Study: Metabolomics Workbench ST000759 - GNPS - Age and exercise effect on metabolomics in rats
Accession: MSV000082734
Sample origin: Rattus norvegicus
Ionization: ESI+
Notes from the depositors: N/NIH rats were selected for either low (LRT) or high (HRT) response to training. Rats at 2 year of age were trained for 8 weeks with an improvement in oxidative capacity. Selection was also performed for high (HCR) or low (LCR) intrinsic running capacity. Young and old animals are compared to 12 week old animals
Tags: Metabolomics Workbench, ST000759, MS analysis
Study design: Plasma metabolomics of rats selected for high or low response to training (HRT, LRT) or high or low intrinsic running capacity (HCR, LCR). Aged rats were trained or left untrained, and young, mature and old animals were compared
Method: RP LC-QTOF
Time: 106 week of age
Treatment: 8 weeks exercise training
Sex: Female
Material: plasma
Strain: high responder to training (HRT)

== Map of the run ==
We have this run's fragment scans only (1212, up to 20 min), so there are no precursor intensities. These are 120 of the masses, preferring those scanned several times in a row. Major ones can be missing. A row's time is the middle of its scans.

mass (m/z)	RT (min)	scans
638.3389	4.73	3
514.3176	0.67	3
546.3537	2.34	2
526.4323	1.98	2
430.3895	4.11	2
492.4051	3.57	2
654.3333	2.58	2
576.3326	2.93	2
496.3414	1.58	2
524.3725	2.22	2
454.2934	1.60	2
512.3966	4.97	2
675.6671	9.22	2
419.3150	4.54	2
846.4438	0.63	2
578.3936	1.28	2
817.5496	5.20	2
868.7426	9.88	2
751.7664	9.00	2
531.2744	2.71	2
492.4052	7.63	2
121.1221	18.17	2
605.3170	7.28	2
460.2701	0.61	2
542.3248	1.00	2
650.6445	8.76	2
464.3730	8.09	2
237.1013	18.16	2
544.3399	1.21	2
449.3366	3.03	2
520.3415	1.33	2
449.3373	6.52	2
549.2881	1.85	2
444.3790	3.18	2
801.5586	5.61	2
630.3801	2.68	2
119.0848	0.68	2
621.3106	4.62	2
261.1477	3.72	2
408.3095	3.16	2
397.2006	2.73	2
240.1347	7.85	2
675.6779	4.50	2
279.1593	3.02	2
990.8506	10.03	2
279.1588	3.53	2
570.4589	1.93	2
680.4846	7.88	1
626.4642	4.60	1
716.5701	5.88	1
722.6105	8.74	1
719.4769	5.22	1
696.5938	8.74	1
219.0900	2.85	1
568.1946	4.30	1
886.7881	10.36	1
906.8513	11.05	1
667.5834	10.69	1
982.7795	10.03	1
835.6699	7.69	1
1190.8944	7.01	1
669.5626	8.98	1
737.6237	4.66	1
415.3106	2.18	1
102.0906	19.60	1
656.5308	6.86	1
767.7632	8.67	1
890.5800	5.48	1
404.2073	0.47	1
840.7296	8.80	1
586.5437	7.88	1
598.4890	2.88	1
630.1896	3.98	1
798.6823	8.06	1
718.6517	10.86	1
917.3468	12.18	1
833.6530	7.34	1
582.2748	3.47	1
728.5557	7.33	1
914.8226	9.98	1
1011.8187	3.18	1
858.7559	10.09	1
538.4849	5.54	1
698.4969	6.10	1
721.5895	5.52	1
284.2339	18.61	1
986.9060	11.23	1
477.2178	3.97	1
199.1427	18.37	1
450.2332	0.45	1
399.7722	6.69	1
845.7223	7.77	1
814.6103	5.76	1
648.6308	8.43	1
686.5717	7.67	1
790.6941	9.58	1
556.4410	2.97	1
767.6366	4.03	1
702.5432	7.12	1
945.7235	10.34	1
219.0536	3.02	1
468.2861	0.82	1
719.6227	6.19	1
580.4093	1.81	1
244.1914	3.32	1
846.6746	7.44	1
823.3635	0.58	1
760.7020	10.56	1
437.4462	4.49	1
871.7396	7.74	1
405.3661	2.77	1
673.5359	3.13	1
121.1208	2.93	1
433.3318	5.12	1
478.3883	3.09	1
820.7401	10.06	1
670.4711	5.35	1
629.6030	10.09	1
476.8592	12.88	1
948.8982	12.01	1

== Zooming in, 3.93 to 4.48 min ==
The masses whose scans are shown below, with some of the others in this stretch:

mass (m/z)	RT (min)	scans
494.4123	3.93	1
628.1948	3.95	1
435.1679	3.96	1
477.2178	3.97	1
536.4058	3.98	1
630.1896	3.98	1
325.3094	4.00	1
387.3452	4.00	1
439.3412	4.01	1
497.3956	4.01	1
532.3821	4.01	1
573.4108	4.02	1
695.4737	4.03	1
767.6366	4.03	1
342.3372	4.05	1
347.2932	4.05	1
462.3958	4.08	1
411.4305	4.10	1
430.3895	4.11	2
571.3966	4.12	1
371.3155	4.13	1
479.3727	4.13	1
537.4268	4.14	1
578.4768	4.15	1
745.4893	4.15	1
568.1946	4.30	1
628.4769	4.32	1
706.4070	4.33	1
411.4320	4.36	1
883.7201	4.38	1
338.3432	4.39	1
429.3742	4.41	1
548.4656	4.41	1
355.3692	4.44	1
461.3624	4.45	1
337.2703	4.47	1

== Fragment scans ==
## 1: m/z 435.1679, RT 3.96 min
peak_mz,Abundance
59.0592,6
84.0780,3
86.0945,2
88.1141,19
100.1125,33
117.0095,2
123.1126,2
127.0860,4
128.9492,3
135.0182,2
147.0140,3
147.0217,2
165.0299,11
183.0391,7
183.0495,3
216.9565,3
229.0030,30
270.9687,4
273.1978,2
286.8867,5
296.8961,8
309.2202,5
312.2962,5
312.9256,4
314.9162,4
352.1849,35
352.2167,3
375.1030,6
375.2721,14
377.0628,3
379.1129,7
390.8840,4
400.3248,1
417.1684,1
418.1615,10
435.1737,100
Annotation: Small ions: 100.1125 C6H14N+, 59.0592 C2H7N2+.

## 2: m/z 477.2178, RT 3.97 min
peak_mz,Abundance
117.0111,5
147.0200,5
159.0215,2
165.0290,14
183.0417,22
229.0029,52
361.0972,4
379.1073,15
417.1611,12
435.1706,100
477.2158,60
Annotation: Tentative composition C22H39O7P2+. (p = 0.74). Class: Benzene and substituted derivatives.
Peaks:
147.0200: C5H8O3P+
229.0029: C5H11O6P2+
379.1073: C15H25O7P2+ (loss of C7H14)
417.1611: C19H31O6P2+ (loss of C3H8O)
435.1706: C19H33O7P2+ (loss of C3H6)
477.2158: C22H39O7P2+ precursor

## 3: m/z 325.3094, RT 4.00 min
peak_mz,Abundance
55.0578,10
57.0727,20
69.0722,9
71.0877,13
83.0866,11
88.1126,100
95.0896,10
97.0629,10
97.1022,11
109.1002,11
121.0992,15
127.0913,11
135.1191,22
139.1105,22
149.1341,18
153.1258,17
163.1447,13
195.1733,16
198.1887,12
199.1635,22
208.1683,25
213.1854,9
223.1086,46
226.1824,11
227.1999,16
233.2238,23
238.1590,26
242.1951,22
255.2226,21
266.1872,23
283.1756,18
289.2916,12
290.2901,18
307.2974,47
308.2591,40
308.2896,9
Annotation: Tentative composition C21H41O2+. A better scan would help confirm this.

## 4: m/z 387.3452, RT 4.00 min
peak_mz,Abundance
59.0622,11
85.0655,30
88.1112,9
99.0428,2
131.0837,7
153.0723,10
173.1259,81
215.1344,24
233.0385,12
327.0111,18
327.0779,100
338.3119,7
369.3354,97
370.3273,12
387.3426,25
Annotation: Likely formula C23H46O4 ([M+H]+, ion C23H47O4+).

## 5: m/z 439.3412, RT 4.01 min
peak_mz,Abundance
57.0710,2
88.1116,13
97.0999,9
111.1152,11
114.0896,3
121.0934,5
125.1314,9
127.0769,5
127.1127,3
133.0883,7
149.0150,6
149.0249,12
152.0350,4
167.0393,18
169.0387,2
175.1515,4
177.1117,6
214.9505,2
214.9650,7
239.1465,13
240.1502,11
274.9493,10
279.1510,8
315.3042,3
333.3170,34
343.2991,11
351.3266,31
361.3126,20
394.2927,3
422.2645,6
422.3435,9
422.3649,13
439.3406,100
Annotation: Tentative composition C26H47O5+. A better scan would help confirm this.

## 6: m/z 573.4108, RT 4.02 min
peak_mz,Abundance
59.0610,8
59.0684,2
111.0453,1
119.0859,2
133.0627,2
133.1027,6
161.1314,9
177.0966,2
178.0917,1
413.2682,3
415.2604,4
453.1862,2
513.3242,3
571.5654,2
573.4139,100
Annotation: Small ions: 119.0859 C9H11+, 59.0610 C2H7N2+.

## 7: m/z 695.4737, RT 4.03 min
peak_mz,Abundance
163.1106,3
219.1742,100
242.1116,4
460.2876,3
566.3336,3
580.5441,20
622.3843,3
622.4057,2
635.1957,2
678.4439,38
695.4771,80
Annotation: Tentative composition C40H63N4O6+. (p = 0.67).
Peaks:
219.1742: C15H23O+
678.4439: C40H60N3O6+ (loss of NH3)
695.4771: C40H63N4O6+ precursor

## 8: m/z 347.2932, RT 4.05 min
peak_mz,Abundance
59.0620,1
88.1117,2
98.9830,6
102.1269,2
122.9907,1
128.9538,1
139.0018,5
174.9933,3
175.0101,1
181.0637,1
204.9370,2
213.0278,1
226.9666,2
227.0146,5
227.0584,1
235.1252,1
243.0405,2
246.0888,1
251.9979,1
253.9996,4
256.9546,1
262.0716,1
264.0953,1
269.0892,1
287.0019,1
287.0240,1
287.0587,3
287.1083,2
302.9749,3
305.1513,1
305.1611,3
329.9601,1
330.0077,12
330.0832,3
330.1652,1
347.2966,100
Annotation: Small ions: 102.1269 C6H16N+, 88.1117 C5H14N+.

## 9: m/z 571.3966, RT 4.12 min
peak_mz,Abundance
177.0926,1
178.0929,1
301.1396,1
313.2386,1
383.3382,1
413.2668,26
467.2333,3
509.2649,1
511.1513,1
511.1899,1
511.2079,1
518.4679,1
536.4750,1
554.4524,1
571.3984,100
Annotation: Tentatively cholesteryl galactoside, CC(C)CCCC(C)C1CCC2C3CC=C4CC(OC5OC(CO)C(O)C(O)C5O)CCC4(C)C3CCC12C or a related isomer (C33H56O6, [M+Na]+). Another ion of the same compound would help confirm this. (p = 0.53).
Peaks:
301.1396: C16H22NaO4+
413.2668: C24H38NaO4+
571.3984: C33H56NaO6+ precursor

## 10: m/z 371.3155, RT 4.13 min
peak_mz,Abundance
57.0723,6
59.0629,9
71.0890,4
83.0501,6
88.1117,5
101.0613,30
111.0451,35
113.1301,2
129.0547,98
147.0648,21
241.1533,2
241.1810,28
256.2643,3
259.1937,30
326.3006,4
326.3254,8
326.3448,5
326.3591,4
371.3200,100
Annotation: Small ions: 111.0451 C6H7O2+, 88.1117 C5H14N+, 83.0501 C5H7O+.

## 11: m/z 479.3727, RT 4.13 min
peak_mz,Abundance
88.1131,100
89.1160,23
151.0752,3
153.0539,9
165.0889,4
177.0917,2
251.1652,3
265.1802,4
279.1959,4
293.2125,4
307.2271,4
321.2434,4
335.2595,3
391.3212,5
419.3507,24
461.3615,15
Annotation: Tentative composition C29H51O5+. May be an in-source fragment.

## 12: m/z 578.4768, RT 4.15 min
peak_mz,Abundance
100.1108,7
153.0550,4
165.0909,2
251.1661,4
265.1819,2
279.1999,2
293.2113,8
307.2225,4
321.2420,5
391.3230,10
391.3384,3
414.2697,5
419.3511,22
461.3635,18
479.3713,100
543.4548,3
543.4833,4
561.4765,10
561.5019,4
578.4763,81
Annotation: Small ions: 100.1108 C6H14N+. Ranked ion formulas (unconfirmed): C35H64NO5+, score 0.33.

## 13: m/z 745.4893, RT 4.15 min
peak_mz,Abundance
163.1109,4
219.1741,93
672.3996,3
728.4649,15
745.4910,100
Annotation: Tentatively CC(C)(C)c1cc(Cn2c(=O)n(Cc3cc(C(C)(C)C)c(O)c(C(C)(C)C)c3)c(=O)n(Cc3cc(C(C)(C)C)c(O)c(C(C)(C)C)c3)c2=O)ccc1O (C44H61N3O6, [M+NH4]+). (p = 0.67). Class: Benzene and substituted derivatives.
Peaks:
163.1109: C11H15O+
219.1741: C15H23O+
728.4649: C44H62N3O6+ (loss of NH3)
745.4910: C44H65N4O6+ precursor
Structure candidates for C44H61N3O6 [M+NH4]+, most likely first:
CC(C)(C)c1cc(Cn2c(=O)n(Cc3cc(C(C)(C)C)c(O)c(C(C)(C)C)c3)c(=O)n(Cc3cc(C(C)(C)C)c(O)c(C(C)(C)C)c3)c2=O)ccc1O (0.67)
none of these (0.33)

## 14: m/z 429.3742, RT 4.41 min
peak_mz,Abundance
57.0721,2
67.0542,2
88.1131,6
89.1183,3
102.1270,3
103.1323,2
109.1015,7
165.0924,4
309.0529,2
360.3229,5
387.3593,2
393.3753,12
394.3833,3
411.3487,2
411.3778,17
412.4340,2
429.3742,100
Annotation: Small ions: 109.1015 C8H13+, 102.1270 C6H16N+, 88.1131 C5H14N+, 67.0542 C5H7+.

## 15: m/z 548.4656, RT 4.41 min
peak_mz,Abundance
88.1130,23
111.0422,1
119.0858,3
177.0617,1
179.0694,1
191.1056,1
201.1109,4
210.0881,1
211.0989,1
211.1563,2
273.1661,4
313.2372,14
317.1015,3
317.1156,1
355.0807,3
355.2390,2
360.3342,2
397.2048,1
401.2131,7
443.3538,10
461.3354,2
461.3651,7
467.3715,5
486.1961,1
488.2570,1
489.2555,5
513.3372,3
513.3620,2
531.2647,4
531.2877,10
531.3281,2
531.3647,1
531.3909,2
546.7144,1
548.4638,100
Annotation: Small ions: 119.0858 C9H11+, 88.1130 C5H14N+. Ranked ion formulas (unconfirmed): C34H62NO4+, score 0.09.

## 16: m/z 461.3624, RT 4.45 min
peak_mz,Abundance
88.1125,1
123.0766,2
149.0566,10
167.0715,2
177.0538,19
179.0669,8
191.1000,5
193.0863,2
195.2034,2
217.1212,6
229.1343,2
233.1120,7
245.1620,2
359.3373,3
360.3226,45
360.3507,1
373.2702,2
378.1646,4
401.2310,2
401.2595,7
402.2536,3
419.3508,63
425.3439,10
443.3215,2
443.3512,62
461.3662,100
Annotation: Likely formula C29H48O4 ([M+H]+, ion C29H49O4+). (p = 0.81).
Peaks:
177.0538: C10H9O3+
217.1212: C14H17O2+
419.3508: C27H47O3+ (loss of C2H2O)
425.3439: C29H45O2+ (loss of 2 H2O)
443.3512: C29H47O3+ (loss of H2O)
461.3662: C29H49O4+ precursor
Structure candidates for C29H48O4 [M+H]+, most likely first:
Cc1c(O)c(C)c(C(=O)O)c2c1CCC(C)(CCCC(C)CCCC(C)CCCC(C)C)O2 (0.06)
Cc1c(C)c2c(c(C(=O)O)c1O)CCC(C)(CCCC(C)CCCC(C)CCCC(C)C)O2 (0.05)
none of these (0.89)

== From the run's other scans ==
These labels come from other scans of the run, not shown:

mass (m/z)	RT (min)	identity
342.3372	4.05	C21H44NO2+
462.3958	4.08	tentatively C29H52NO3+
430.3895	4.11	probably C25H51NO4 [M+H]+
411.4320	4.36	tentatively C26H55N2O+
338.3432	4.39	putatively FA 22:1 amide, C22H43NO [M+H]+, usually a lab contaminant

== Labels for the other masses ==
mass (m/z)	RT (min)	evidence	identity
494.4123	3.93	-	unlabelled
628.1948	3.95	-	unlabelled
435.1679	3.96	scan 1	unlabelled
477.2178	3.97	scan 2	tentatively C22H39O7P2+
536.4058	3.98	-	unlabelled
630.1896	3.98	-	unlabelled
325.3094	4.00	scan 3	tentatively C21H41O2+
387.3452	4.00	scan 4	probably C23H46O4 [M+H]+
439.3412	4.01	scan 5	tentatively C26H47O5+
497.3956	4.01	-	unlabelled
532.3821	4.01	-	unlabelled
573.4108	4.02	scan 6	unlabelled
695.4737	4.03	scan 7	tentatively C40H63N4O6+
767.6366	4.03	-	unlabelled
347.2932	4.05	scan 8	unlabelled
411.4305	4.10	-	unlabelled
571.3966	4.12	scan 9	tentatively cholesteryl galactoside or an isomer, C33H56O6 [M+Na]+
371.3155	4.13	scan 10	unlabelled
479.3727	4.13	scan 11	tentatively C29H51O5+
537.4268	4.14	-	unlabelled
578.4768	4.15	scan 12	unlabelled
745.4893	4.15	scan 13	tentatively CC(C)(C)c1cc(Cn2c(=O)n(Cc3cc(C(C)(C)C)c(O)c(C(C)(C)C)c3)c(=O)n(Cc3cc(C(C)(C)C)c(O)c(C(C)(C)C)c3)c2=O)ccc1O, C44H61N3O6 [M+NH4]+, usually a lab contaminant
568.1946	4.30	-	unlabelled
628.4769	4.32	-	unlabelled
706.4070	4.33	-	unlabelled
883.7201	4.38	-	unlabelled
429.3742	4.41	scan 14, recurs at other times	unlabelled (perhaps background, or a peak's tail)
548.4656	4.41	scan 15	unlabelled
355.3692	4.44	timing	probably [M+NH4]+ of the molecule that gives 338.3432 (putatively FA 22:1 amide), usually a lab contaminant
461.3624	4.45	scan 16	probably C29H48O4 [M+H]+
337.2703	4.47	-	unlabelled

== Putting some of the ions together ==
- At 4.39 min, 2 masses probably come from one molecule, putatively FA 22:1 amide (C22H43NO), usually a lab contaminant: 338.3432 [M+H]+ and 355.3692 [M+NH4]+.